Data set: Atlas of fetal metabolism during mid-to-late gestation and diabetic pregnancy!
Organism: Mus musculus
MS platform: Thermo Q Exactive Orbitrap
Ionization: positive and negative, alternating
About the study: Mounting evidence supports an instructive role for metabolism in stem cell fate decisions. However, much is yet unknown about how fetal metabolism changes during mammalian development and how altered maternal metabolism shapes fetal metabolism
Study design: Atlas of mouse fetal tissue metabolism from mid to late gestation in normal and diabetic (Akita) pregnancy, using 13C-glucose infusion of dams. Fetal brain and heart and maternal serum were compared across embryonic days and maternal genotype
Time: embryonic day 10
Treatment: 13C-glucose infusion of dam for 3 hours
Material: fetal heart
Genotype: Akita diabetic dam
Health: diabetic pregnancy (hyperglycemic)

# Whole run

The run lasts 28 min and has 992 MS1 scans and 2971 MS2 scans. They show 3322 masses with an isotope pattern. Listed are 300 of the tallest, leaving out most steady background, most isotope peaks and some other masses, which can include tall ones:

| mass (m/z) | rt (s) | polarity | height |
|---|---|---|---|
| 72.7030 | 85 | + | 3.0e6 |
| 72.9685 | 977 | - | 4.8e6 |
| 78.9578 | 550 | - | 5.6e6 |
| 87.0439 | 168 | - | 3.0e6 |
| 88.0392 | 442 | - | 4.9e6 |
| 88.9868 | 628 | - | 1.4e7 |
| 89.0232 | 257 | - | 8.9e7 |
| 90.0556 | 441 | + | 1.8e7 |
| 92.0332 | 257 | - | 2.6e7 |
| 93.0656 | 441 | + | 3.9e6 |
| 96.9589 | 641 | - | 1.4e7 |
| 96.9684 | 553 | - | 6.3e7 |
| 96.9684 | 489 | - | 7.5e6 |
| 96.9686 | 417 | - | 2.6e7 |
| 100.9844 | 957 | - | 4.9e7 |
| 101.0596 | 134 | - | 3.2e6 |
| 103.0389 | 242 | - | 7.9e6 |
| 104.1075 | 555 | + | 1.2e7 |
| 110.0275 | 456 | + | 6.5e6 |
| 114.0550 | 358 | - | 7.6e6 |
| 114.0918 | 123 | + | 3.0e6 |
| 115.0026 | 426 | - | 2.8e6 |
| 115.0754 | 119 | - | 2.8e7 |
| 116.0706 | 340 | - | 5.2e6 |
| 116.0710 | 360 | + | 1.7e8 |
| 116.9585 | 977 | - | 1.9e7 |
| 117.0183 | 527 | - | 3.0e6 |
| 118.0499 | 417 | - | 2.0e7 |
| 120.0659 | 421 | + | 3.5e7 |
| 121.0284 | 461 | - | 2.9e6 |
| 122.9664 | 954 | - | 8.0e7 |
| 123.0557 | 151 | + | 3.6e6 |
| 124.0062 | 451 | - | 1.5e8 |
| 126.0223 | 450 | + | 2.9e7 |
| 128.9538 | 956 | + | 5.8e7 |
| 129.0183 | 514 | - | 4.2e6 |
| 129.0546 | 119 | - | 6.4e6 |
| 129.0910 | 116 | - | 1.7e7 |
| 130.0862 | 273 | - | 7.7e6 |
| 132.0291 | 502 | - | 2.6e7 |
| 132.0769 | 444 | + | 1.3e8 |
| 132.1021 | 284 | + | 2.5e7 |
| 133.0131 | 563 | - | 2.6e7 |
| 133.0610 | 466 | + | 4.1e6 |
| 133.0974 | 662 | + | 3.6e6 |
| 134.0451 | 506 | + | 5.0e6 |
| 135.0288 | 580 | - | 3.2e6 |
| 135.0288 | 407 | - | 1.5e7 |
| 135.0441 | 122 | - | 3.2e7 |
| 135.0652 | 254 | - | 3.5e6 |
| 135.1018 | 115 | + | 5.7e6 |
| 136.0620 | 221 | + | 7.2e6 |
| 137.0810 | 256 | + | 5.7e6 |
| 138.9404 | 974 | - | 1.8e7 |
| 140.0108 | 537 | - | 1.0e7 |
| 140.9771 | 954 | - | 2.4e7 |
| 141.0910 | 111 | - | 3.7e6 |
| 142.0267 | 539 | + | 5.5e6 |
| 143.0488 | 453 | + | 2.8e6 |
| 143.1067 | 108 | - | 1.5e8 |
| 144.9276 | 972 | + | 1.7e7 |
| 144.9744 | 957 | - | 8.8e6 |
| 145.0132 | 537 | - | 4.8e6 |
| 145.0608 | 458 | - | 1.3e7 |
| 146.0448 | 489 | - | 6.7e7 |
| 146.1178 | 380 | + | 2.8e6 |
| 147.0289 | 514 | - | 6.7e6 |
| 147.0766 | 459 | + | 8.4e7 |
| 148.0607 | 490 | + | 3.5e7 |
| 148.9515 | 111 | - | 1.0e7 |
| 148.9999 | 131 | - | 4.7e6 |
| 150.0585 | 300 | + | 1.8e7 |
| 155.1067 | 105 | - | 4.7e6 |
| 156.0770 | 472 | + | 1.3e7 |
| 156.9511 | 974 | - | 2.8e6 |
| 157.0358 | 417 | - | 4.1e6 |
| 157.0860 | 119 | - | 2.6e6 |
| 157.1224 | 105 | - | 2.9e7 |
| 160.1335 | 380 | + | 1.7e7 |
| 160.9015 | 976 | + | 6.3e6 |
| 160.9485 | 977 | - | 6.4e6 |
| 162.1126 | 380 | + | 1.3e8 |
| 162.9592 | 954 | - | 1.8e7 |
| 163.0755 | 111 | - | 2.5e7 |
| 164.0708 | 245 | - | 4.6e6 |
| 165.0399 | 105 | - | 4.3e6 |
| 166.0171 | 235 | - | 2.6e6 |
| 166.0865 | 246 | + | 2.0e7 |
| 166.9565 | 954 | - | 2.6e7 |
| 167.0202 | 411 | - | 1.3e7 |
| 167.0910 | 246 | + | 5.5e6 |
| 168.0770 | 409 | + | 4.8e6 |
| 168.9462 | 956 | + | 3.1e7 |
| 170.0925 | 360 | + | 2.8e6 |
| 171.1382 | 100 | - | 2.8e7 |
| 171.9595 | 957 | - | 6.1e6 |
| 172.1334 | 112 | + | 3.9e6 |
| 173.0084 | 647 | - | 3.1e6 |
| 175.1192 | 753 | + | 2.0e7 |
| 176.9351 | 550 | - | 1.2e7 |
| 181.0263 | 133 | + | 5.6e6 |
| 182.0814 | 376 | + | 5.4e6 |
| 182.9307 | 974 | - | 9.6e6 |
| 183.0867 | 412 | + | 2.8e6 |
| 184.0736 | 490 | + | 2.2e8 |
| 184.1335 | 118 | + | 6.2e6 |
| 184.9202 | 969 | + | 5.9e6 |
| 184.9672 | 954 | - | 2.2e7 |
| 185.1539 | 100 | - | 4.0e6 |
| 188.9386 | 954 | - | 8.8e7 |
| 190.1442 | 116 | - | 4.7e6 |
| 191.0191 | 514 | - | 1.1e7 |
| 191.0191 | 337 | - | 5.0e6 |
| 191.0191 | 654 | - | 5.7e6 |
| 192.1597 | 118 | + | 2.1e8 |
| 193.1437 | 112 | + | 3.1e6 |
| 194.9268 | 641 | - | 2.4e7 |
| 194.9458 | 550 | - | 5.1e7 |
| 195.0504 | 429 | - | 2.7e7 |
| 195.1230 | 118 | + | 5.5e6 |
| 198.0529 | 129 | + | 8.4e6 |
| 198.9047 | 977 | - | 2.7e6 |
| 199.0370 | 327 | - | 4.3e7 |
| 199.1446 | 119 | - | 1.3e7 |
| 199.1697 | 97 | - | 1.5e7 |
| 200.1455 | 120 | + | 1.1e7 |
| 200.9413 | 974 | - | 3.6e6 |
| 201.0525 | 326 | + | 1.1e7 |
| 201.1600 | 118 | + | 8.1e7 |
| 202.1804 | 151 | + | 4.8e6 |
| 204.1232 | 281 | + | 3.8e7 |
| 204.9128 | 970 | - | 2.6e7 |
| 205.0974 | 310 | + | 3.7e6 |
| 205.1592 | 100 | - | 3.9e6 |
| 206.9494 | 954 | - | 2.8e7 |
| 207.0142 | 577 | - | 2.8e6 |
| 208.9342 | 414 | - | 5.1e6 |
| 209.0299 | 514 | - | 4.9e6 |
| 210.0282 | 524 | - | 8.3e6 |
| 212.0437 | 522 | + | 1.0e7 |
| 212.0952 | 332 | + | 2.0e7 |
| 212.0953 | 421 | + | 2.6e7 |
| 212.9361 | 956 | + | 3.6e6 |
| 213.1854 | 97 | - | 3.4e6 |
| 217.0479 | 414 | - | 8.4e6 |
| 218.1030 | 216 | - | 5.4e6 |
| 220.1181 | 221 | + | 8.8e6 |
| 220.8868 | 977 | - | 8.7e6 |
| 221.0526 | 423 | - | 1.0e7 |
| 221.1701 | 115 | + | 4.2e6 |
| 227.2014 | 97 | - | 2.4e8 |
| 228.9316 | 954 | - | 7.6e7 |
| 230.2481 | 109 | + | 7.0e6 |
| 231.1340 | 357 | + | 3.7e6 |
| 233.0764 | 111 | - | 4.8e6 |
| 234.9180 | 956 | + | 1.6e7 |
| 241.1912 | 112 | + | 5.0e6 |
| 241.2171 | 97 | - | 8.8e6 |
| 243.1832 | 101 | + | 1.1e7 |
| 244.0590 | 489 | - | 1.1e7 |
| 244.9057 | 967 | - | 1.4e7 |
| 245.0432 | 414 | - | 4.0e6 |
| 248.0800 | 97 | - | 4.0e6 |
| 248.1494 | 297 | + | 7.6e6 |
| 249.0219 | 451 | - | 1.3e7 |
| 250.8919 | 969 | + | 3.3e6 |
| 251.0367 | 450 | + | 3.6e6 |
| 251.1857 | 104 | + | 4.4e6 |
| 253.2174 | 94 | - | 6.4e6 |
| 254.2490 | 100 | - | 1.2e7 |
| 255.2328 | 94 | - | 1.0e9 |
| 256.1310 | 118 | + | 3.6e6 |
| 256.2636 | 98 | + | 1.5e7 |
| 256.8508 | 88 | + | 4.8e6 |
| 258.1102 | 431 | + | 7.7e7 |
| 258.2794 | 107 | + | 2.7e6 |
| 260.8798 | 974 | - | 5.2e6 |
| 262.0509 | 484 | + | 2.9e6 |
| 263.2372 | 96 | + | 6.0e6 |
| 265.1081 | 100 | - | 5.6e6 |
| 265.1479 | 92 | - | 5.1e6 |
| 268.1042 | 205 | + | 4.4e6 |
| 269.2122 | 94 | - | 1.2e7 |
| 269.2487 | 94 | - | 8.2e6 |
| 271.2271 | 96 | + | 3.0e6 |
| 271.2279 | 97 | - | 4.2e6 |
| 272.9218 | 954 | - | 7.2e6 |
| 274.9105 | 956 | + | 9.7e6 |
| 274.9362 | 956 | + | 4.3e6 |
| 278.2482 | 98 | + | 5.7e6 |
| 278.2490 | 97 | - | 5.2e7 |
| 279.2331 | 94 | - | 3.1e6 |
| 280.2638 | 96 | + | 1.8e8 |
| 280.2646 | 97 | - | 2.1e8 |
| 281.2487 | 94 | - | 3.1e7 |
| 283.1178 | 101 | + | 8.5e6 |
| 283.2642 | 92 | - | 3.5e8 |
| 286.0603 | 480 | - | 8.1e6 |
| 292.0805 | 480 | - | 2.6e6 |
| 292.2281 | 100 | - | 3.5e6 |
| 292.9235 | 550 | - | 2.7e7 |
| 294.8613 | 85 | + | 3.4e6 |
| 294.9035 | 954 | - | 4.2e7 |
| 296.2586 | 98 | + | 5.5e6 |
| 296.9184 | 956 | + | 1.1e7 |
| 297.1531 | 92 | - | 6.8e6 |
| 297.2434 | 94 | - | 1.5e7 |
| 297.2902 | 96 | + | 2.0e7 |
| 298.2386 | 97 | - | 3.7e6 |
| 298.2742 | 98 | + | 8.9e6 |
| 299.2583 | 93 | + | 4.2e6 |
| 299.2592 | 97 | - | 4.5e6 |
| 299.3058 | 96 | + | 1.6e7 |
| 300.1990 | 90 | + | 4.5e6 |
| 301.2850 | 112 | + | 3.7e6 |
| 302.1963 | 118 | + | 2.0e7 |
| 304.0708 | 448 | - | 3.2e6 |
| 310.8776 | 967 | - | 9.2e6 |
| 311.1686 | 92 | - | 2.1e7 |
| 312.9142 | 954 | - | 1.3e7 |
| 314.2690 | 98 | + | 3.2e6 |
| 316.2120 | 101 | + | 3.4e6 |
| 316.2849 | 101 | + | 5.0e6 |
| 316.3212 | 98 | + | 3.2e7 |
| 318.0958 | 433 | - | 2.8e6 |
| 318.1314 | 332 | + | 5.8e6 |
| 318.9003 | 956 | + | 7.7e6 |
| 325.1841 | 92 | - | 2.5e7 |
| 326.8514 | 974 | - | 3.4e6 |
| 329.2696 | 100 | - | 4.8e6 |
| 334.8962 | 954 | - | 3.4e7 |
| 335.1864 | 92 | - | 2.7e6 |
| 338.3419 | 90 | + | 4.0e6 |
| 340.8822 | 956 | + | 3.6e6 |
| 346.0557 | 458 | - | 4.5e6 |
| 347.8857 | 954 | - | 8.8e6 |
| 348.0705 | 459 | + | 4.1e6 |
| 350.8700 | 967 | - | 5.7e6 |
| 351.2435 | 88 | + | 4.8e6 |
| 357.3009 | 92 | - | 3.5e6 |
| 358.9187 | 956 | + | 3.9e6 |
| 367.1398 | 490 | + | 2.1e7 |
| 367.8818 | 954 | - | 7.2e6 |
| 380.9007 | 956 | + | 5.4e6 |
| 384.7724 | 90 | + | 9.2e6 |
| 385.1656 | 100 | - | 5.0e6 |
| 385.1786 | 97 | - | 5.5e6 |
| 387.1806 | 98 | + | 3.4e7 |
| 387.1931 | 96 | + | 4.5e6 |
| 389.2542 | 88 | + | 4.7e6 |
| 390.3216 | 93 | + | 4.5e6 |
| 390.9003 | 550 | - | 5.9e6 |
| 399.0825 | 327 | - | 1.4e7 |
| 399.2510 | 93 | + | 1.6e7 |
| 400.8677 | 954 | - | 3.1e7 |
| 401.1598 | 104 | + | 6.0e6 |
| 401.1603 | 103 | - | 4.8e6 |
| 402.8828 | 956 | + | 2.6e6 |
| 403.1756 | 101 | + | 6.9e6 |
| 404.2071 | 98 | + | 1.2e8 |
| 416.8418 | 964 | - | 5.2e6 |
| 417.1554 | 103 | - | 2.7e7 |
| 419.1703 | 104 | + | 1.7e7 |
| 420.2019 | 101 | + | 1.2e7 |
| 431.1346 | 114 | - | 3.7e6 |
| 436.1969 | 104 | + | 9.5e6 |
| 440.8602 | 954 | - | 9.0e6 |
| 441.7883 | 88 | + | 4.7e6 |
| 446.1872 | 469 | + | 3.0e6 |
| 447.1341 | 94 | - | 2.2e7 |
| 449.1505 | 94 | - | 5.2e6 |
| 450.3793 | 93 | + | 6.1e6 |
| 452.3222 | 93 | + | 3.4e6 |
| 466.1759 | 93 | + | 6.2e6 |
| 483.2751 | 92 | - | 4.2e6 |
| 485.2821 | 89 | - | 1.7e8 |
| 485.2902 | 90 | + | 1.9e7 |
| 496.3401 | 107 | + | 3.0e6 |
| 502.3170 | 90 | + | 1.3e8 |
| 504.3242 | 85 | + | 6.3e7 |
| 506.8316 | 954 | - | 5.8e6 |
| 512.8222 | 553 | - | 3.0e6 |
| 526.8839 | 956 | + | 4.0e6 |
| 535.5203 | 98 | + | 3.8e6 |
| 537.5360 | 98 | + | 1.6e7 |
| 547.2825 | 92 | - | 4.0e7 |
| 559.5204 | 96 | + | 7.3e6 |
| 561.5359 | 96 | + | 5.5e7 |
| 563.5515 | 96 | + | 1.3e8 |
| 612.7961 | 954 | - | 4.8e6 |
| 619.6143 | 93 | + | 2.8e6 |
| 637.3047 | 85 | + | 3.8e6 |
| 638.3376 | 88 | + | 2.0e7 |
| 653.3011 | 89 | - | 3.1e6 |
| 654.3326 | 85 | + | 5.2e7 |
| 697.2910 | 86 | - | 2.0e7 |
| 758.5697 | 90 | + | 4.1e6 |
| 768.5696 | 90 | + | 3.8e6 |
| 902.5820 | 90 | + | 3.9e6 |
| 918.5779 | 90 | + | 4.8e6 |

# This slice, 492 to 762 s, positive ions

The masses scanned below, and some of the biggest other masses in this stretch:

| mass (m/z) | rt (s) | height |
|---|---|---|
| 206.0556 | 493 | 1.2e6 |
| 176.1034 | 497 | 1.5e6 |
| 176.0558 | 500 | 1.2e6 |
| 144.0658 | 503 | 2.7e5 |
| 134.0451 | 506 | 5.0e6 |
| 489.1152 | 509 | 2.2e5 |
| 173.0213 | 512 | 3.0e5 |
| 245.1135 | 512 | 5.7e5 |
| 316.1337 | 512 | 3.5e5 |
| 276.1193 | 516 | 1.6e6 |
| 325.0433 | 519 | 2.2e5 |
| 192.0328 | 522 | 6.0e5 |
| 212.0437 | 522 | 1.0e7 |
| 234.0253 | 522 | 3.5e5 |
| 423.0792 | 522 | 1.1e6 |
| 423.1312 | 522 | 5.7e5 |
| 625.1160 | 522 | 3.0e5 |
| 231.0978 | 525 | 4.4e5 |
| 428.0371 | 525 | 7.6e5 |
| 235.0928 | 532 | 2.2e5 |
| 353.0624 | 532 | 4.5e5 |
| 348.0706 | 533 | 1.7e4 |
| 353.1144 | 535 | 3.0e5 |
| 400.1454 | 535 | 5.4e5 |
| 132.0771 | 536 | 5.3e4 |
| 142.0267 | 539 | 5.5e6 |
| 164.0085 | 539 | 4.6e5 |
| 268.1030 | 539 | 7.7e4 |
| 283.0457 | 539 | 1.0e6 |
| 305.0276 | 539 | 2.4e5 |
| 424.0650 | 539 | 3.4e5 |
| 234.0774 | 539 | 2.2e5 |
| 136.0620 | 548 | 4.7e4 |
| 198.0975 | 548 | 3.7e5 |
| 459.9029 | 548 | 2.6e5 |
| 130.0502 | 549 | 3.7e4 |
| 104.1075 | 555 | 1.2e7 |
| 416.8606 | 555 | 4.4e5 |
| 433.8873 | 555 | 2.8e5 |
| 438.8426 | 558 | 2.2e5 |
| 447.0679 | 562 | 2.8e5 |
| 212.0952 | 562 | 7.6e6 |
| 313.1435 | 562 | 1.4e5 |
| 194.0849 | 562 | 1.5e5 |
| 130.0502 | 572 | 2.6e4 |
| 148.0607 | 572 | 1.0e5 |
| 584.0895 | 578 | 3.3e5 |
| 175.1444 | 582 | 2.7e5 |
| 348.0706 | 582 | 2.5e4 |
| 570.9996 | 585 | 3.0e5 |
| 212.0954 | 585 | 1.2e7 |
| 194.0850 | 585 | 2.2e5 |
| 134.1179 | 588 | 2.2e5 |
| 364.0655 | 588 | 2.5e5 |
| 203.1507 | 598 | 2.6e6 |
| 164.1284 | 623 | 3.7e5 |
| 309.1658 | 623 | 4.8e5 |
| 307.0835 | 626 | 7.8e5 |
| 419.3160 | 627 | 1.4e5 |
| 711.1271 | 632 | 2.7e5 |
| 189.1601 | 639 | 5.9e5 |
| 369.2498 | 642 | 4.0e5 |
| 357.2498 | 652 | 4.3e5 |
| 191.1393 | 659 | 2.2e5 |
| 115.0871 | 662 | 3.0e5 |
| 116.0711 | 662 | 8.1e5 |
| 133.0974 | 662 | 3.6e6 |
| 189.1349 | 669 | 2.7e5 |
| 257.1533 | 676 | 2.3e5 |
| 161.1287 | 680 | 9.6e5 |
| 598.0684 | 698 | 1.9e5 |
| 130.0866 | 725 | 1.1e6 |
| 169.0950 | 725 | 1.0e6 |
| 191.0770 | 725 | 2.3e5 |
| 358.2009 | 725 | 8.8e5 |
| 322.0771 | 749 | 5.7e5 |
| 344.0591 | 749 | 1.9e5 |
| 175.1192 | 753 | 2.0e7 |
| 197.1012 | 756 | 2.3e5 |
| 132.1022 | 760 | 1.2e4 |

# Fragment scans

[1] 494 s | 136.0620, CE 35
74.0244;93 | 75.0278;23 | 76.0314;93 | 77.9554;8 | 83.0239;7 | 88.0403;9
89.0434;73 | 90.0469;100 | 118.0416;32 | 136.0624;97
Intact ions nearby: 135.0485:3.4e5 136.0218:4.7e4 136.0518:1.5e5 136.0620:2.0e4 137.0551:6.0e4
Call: Best ion formula, uncertain: C5H6N5+. Some main peaks are unassigned, so the spectrum may be mixed. The spectrum may be mixed.

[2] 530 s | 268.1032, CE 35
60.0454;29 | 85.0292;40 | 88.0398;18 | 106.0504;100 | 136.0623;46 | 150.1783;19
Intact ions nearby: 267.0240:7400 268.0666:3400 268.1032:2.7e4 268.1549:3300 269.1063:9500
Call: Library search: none. No formula scored well. Mass differences fit C5H8O4 to 136.0623, C6H10O5 to 106.0504, C6H12O6 to 88.0398. Fragments with one fitting formula: 106.0504 C3H8NO3+, 88.0398 C3H6NO2+, 85.0292 C4H5O2+, 60.0454 C2H6NO+.

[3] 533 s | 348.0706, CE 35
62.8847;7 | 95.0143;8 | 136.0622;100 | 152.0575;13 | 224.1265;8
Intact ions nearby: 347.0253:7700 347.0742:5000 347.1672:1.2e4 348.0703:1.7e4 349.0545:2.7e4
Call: Ion C10H15N5O7P+, likely [M+H]+ of C10H14N5O7P; structure open.
Assigned peaks:
- 152.0575 C5H6N5O+
- 136.0622 C5H6N5+

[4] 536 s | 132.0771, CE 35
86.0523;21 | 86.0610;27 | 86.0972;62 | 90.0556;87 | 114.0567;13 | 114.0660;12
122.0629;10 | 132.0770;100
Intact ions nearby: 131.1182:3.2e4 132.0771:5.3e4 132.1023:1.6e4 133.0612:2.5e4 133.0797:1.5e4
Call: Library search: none. No formula scored well. Mass differences fit H2O to 114.0660. Fragments with one fitting formula: 114.0660 C4H8N3O+, 90.0556 C3H8NO2+, 86.0610 C4H8NO+.

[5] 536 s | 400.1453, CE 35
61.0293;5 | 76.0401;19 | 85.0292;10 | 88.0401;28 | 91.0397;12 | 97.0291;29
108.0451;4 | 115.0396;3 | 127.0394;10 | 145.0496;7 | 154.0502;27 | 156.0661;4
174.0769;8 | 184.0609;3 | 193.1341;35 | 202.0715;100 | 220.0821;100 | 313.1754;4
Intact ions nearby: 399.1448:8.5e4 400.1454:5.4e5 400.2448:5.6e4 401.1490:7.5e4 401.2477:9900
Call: Ion C14H26NO12+, likely [M+H]+ of C14H25NO12; structure open.
Possible structures for C14H25NO12 [M+H]+ (probability):
- O=C(O)CNCC1(O)OC(CO)C(OC2OC(CO)C(O)C(O)C2O)C1O 15%
- not listed 85%
Assigned peaks:
- 220.0821 C8H14NO6+
- 202.0715 C8H12NO5+
- 174.0769 C7H12NO4+
- 154.0502 C7H8NO3+
- 145.0496 C6H9O4+
- 127.0394 C6H7O3+
- 97.0291 C5H5O2+
- 91.0397 C3H7O3+
- 88.0401 C3H6NO2+
- 85.0292 C4H5O2+
- 76.0401 C2H6NO2+
- 61.0293 C2H5O2+

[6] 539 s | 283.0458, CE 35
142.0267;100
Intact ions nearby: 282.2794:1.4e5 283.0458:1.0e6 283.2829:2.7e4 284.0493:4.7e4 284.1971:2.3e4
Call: The ion is C4H17N2O8P2+.
Assigned peaks:
- 142.0267 C2H9NO4P+

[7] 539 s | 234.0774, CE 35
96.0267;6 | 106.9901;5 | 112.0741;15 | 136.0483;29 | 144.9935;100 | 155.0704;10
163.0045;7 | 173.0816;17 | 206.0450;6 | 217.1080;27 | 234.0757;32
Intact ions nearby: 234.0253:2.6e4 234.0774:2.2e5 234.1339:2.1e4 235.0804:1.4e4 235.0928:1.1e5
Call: [M+Na]+ of C7H17NO4S; best candidate, uncertain: C[N+](C)(CCO)CCCS(=O)(=O)[O-]. Likely class: Organic sulfonic acids and derivatives.
Possible structures for C7H17NO4S [M+Na]+ (probability):
- C[N+](C)(CCO)CCCS(=O)(=O)[O-] 57%
- not listed 43%
Assigned peaks:
- 234.0757 C7H17NNaO4S+ precursor
- 163.0045 C3H8NaO4S+ (loss of C4H9N)
- 144.9935 C3H6NaO3S+ (loss of C4H11NO)
- 112.0741 C4H11NNaO+

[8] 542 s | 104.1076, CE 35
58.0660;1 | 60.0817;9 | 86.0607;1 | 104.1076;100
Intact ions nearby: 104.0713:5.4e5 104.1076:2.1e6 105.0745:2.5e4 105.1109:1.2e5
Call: Likely Choline, C[N+](C)(C)CCO (C5H14NO, [M]+). Likely class: Organonitrogen compounds.
Possible structures for C5H14NO [M]+ (probability):
- Choline, C[N+](C)(C)CCO 89%
- not listed 11%
Assigned peaks:
- 104.1076 C5H14NO+ precursor
- 60.0817 C3H10N+ protonated trimethylamine
- 58.0660 C3H8N+ dimethyliminium

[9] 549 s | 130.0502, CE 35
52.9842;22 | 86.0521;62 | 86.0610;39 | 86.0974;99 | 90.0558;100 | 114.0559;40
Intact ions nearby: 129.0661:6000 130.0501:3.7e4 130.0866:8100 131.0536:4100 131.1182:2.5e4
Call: Best ion formula, uncertain: C5H8NO3+. Another ion of the same compound would help confirm this. Some main peaks are unassigned, so the spectrum may be mixed.

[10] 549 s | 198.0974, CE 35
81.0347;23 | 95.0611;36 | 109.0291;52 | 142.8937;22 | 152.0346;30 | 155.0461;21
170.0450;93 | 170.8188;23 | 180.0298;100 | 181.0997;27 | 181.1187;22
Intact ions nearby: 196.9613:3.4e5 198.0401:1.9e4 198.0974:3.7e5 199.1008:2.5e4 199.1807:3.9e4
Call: The ion is C6H16NO6+. This scan alone may not settle the call. Some main peaks are unassigned, so the spectrum may be mixed.

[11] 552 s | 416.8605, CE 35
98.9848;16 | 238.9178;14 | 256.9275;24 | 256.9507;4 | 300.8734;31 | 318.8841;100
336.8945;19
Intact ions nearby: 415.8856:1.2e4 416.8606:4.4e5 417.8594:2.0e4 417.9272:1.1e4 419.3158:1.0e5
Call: Likely inorganic or metal-containing ion.

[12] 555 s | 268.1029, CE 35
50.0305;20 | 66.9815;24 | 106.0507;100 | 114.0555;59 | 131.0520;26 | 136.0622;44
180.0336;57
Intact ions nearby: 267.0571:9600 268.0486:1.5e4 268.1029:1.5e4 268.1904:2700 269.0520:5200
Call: The ion is C9H18NO8+. This scan alone may not settle the call. Some main peaks are unassigned, so the spectrum may be mixed. The spectrum may be mixed.

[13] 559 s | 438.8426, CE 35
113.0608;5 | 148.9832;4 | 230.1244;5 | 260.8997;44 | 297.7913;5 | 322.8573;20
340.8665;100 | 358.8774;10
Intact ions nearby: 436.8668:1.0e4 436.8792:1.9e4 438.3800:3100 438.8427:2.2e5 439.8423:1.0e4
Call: Likely inorganic or metal-containing ion.

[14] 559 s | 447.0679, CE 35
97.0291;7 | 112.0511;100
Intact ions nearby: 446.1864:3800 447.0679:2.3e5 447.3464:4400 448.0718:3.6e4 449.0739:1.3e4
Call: Likely Cdp-ethanolamine, NCCOP(=O)(O)OP(=O)(O)OCC1OC(n2ccc(N)nc2=O)C(O)C1O or a close isomer (C11H20N4O11P2, [M+H]+). Likely class: Pyrimidine nucleotides.
Possible structures for C11H20N4O11P2 [M+H]+ (probability):
- Cdp-ethanolamine, NCCOP(=O)(O)OP(=O)(O)OCC1OC(n2ccc(N)nc2=O)C(O)C1O 50%
- NCCOP(=O)(OCC1OC(n2ccc(N)nc2=O)C(O)C1O)OP(=O)(O)O 4%
- not listed 46%
Assigned peaks:
- 112.0511 C4H6N3O+
- 97.0291 C5H5O2+

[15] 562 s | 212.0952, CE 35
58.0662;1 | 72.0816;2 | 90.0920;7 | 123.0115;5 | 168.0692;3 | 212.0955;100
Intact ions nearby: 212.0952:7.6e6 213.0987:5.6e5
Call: The ion is C7H18NO4S+.
Assigned peaks:
- 212.0955 C7H18NO4S+ precursor
- 168.0692 C5H14NO3S+ (loss of C2H4O)
- 123.0115 C3H7O3S+ (loss of C4H11NO)
- 90.0920 C4H12NO+
- 72.0816 C4H10N+
- 58.0662 C3H8N+

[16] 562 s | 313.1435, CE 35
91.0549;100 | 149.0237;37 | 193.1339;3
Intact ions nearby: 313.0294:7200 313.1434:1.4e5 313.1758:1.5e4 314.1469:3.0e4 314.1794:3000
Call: Likely Benzyl butyl phthalate, CCCCOC(=O)c1ccccc1C(=O)OCc1ccccc1 or a close isomer (C19H20O4, [M+H]+). Likely class: Benzene and substituted derivatives.
Assigned peaks:
- 149.0237 C8H5O3+
- 91.0549 C7H7+

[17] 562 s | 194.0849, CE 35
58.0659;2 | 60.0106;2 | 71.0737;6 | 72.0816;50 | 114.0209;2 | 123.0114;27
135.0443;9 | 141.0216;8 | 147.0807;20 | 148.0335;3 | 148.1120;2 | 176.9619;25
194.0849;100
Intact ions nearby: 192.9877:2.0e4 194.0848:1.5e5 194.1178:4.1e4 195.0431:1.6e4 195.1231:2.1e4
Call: Best ion formula, uncertain: C7H16NO3S+.
Assigned peaks:
- 194.0849 C7H16NO3S+ precursor
- 123.0114 C3H7O3S+ (loss of C4H9N)
- 72.0816 C4H10N+

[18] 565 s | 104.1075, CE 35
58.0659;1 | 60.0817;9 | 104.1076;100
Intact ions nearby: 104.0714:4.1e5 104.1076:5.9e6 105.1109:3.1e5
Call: Best ion formula, uncertain: C5H14NO+.
Assigned peaks:
- 104.1076 C5H14NO+ precursor
- 60.0817 C3H10N+ (loss of C2H4O)
- 58.0659 C3H8N+ (loss of C2H6O)

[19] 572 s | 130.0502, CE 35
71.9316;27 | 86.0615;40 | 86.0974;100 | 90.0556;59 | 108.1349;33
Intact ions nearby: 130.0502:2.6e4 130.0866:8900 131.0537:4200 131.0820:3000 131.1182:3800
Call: The ion is C5H8NO3+. Some main peaks are unassigned, so the spectrum may be mixed.

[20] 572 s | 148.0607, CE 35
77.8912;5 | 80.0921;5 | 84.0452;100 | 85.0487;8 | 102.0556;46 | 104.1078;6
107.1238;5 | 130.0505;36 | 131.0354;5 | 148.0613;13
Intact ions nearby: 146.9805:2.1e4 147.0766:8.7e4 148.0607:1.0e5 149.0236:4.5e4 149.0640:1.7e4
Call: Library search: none. No formula scored well. Mass differences fit H2O to 130.0505, CH2O2 to 102.0556, CH2O2 + H2O to 84.0452. Fragments with one fitting formula: 130.0505 C5H8NO3+, 102.0556 C4H8NO2+, 84.0452 C4H6NO+. Commonly read as 84.0452 (glutamate or glutamine fragment), though other structures fit.

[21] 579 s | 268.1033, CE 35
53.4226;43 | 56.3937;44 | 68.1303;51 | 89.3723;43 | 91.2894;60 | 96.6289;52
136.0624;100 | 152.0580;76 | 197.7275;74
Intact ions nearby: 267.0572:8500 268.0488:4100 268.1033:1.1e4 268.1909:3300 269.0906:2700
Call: Likely Adenosine, Nc1ncnc2c1ncn2C1OC(CO)C(O)C1O or a close isomer (C10H13N5O4, [M+H]+). Some main peaks are unassigned, so the spectrum may be mixed.

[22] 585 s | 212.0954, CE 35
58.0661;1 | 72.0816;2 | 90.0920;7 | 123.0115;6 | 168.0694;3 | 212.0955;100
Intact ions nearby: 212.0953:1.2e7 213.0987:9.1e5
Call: The ion is C7H18NO4S+. Likely class: Organic sulfonic acids and derivatives.
Assigned peaks:
- 212.0955 C7H18NO4S+ precursor
- 168.0694 C5H14NO3S+ (loss of C2H4O)
- 123.0115 C3H7O3S+ (loss of C4H11NO)
- 90.0920 C4H12NO+
- 72.0816 C4H10N+
- 58.0661 C3H8N+

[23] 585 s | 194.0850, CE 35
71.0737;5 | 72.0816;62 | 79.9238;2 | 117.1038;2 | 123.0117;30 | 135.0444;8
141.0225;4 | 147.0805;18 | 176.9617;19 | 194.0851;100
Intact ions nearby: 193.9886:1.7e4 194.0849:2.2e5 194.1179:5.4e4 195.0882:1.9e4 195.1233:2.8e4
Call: Best ion formula, uncertain: C7H16NO3S+.
Assigned peaks:
- 194.0851 C7H16NO3S+ precursor
- 123.0117 C3H7O3S+ (loss of C4H9N)
- 72.0816 C4H10N+

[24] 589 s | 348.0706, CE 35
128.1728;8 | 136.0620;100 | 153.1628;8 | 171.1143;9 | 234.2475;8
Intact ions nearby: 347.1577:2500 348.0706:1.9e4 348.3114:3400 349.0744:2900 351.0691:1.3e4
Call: Ion C10H15N5O7P+, likely [M+H]+ of C10H14N5O7P; structure open.
Possible structures for C10H14N5O7P [M+H]+ (probability):
- 2'-Adenylic acid, Nc1ncnc2c1ncn2C1OC(CO)C(O)C1OP(=O)(O)O 26%
- adenosine 5'-monophosphate, Nc1ncnc2c1ncn2C1OC(COP(=O)(O)O)C(O)C1O 4%
- 3'-AMP, Nc1ncnc2c1ncn2C1OC(CO)C(OP(=O)(O)O)C1O 4%
- not listed 66%
Assigned peaks:
- 171.1143 C8H15N2O2+
- 136.0620 C5H6N5+

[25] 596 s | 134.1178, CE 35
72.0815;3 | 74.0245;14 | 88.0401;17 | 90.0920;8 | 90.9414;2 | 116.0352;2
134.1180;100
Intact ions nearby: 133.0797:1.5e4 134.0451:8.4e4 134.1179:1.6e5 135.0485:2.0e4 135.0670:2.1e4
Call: Best ion formula, uncertain: C6H16NO2+.

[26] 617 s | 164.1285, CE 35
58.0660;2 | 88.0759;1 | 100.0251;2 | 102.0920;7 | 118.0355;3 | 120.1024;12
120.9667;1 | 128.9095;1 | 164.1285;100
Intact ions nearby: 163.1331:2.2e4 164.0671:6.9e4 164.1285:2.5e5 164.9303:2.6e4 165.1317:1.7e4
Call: [M]+ of C7H18NO3; a weak lead is tris(2-hydroxyethyl)-methylazanium, C[N+](CCO)(CCO)CCO or something close to it. Likely class: Organonitrogen compounds.
Possible structures for C7H18NO3 [M]+ (probability):
- tris(2-hydroxyethyl)-methylazanium, C[N+](CCO)(CCO)CCO 42%
- not listed 58%
Assigned peaks:
- 164.1285 C7H18NO3+ precursor
- 120.1024 C5H14NO2+ (loss of C2H4O)
- 102.0920 C5H12NO+ (loss of C2H6O2)
- 88.0759 C4H10NO+ (loss of C3H8O2)
- 58.0660 C3H8N+

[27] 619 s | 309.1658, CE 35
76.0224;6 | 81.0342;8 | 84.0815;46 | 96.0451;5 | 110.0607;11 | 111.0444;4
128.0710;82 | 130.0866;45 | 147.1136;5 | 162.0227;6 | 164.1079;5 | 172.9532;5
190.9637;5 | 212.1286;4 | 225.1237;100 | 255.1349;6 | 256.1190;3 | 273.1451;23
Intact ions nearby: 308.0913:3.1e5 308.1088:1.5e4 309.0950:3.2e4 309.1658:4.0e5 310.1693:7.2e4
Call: [M+H]+ of C12H24N2O7. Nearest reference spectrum fructosyl-lysine, NC(CCCCNCC(=O)C(O)C(O)C(O)CO)C(=O)O; the fit is partial, so an isomer is as likely. (Organic acids and derivatives > Carboxylic acids and derivatives).
Assigned peaks:
- 273.1451 C12H21N2O5+ (loss of 2 H2O)
- 256.1190 C12H18NO5+ (loss of 2 H2O + NH3)
- 255.1349 C12H19N2O4+ (loss of 3 H2O)
- 225.1237 C11H17N2O3+
- 212.1286 C11H18NO3+
- 164.1079 C10H14NO+
- 147.1136 C6H15N2O2+
- 130.0866 C6H12NO2+
- 128.0710 C6H10NO2+
- 111.0444 C6H7O2+
- 110.0607 C6H8NO+
- 96.0451 C5H6NO+
- 84.0815 C5H10N+
- 81.0342 C5H5O+

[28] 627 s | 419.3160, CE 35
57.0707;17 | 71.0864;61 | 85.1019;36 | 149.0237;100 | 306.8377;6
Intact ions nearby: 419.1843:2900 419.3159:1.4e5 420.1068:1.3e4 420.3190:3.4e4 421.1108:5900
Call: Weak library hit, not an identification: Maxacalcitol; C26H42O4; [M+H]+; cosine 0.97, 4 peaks. Ranked ion formulas (unconfirmed): C26H43O4+, score 0.89. Assuming C26H43O4+: assigned ions: 149.0237 C8H5O3+, 85.1019 C6H13+, 71.0864 C5H11+, 57.0707 C4H9+.

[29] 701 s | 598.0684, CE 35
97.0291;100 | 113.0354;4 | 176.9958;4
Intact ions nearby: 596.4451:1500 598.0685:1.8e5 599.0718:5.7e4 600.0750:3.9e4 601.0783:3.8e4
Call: Ion C15H26N3O18P2+, likely [M+NH4]+ of C15H22N2O18P2; structure open. Likely class: Pyrimidine nucleotides.
Assigned peaks:
- 97.0291 C5H5O2+

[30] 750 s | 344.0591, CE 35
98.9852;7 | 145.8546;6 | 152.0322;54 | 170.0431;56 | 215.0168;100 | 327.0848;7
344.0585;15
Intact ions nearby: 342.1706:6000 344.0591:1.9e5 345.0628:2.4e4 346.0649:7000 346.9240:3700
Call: Ion C11H15NNaO10+, likely [M+Na]+ of C11H15NO10; structure open.
Possible structures for C11H15NO10 [M+Na]+ (probability):
- O=C(O)CCC(NC(=O)CC(O)(CC(=O)O)C(=O)O)C(=O)O 16%
- O=C(O)CCC(NC(=O)C(O)(CC(=O)O)CC(=O)O)C(=O)O 5%
- NC(CCC(=O)OC(CC(=O)O)(CC(=O)O)C(=O)O)C(=O)O 5%
- NC(CCC(=O)O)C(=O)OC(CC(=O)O)(CC(=O)O)C(=O)O 4%
- not listed 70%
Assigned peaks:
- 344.0585 C11H15NNaO10+ precursor
- 215.0168 C6H8NaO7+
- 170.0431 C5H9NNaO4+
- 152.0322 C5H7NNaO3+

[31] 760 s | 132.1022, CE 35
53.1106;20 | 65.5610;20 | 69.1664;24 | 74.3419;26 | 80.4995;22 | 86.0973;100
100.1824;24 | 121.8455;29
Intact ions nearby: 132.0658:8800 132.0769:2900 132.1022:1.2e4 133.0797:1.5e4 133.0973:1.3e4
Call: The ion is C6H14NO2+. This scan alone may not settle the call. Some main peaks are unassigned, so the spectrum may be mixed.

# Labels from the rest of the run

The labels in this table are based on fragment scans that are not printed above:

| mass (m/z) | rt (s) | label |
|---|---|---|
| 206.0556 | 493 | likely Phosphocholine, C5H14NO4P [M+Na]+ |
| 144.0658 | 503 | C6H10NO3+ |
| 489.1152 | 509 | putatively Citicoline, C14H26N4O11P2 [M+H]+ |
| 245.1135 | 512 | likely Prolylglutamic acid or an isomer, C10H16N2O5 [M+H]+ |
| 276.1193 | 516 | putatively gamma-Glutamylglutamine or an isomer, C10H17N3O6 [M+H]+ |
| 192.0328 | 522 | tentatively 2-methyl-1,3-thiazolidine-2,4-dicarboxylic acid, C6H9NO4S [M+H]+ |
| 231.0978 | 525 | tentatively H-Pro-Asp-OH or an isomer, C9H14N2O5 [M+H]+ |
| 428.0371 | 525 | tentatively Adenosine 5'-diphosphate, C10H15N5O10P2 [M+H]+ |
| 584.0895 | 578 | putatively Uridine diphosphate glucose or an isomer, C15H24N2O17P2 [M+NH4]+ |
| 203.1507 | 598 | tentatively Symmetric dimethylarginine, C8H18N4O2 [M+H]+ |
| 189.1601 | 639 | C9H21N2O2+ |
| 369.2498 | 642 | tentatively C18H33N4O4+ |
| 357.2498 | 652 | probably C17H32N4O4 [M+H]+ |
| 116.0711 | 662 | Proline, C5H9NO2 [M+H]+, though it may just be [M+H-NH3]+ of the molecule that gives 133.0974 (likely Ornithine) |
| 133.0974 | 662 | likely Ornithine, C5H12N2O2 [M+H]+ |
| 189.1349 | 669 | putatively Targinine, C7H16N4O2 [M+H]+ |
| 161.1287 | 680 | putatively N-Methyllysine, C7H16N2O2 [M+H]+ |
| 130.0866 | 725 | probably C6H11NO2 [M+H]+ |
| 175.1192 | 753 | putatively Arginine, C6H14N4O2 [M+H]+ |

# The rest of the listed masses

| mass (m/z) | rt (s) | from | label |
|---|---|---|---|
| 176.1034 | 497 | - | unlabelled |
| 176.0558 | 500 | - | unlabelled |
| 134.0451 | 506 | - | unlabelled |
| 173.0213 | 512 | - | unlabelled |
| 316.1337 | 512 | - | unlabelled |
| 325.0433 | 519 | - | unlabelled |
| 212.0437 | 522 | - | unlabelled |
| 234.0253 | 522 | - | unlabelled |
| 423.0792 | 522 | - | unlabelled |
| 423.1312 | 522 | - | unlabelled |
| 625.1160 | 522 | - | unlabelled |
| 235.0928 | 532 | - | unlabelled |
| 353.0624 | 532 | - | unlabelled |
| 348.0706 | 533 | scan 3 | probably C10H14N5O7P [M+H]+ |
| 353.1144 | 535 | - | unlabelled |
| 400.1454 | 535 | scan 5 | probably C14H25NO12 [M+H]+ |
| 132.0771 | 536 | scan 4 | unlabelled |
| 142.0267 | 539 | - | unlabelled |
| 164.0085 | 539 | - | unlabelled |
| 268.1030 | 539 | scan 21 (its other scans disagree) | likely Adenosine or an isomer, C10H13N5O4 [M+H]+ (the spectrum may be mixed) |
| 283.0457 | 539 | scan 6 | C4H17N2O8P2+ |
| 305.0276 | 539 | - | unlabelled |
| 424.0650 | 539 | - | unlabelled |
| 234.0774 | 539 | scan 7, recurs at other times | tentatively C[N+](C)(CCO)CCCS(=O)(=O)[O-], C7H17NO4S [M+Na]+, usually a lab contaminant (perhaps background, or a peak's tail) |
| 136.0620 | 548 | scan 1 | tentatively C5H6N5+ (the spectrum may be mixed) |
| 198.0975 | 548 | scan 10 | probably C6H16NO6+ (the spectrum may be mixed) |
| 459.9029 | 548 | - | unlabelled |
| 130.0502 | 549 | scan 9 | tentatively C5H8NO3+ (the spectrum may be mixed) |
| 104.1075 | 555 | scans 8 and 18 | likely Choline, C5H14NO [M]+ |
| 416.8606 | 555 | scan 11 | probably an inorganic or metal-containing ion |
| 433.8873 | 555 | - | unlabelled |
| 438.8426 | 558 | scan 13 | probably an inorganic or metal-containing ion |
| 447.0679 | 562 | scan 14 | likely Cdp-ethanolamine or an isomer, C11H20N4O11P2 [M+H]+ |
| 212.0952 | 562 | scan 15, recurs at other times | C7H18NO4S+ (perhaps background, or a peak's tail) |
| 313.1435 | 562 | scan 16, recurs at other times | likely Benzyl butyl phthalate or an isomer, C19H20O4 [M+H]+, usually a lab contaminant (perhaps background, or a peak's tail) |
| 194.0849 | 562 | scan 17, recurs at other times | tentatively C7H16NO3S+ (perhaps background, or a peak's tail) |
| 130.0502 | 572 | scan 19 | probably C5H8NO3+ (the spectrum may be mixed) |
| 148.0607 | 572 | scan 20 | unlabelled |
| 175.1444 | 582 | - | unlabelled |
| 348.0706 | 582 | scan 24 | probably C10H14N5O7P [M+H]+ |
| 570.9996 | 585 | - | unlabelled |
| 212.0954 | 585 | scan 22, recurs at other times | C7H18NO4S+ (perhaps background, or a peak's tail) |
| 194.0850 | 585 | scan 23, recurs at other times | tentatively C7H16NO3S+ (perhaps background, or a peak's tail) |
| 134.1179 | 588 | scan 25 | tentatively C6H16NO2+ |
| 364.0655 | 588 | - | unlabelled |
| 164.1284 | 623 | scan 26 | tentatively tris(2-hydroxyethyl)-methylazanium or an isomer, C7H18NO3 [M]+, usually a lab contaminant |
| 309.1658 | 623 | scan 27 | tentatively fructosyl-lysine or an isomer, C12H24N2O7 [M+H]+ |
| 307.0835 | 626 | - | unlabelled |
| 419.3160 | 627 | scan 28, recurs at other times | unlabelled (perhaps background, or a peak's tail) |
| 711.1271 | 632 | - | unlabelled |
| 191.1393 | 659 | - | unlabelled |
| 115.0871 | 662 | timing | probably [M+H-H2O]+ of the molecule that gives 133.0974 (likely Ornithine) |
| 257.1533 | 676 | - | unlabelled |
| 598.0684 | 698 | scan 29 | probably C15H22N2O18P2 [M+NH4]+ |
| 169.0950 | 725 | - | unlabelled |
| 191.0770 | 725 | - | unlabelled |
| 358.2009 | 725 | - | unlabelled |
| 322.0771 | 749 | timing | probably [M+H]+ of the molecule that gives 344.0591 (C11H15NO10) |
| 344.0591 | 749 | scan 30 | probably C11H15NO10 [M+Na]+ |
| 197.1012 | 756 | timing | probably [M+Na]+ of the molecule that gives 175.1192 (putatively Arginine) |
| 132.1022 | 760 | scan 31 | probably C6H14NO2+ (the spectrum may be mixed) |

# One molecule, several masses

- At 662 s, 2 masses probably come from one molecule, likely Ornithine (C5H12N2O2): 133.0974 [M+H]+ and 115.0871 [M+H-H2O]+.
- At 749 s, 2 masses probably come from one molecule, C11H15NO10: 344.0591 [M+Na]+ and 322.0771 [M+H]+.
- At 753 s, 2 masses probably come from one molecule, putatively Arginine (C6H14N4O2): 175.1192 [M+H]+ and 197.1012 [M+Na]+.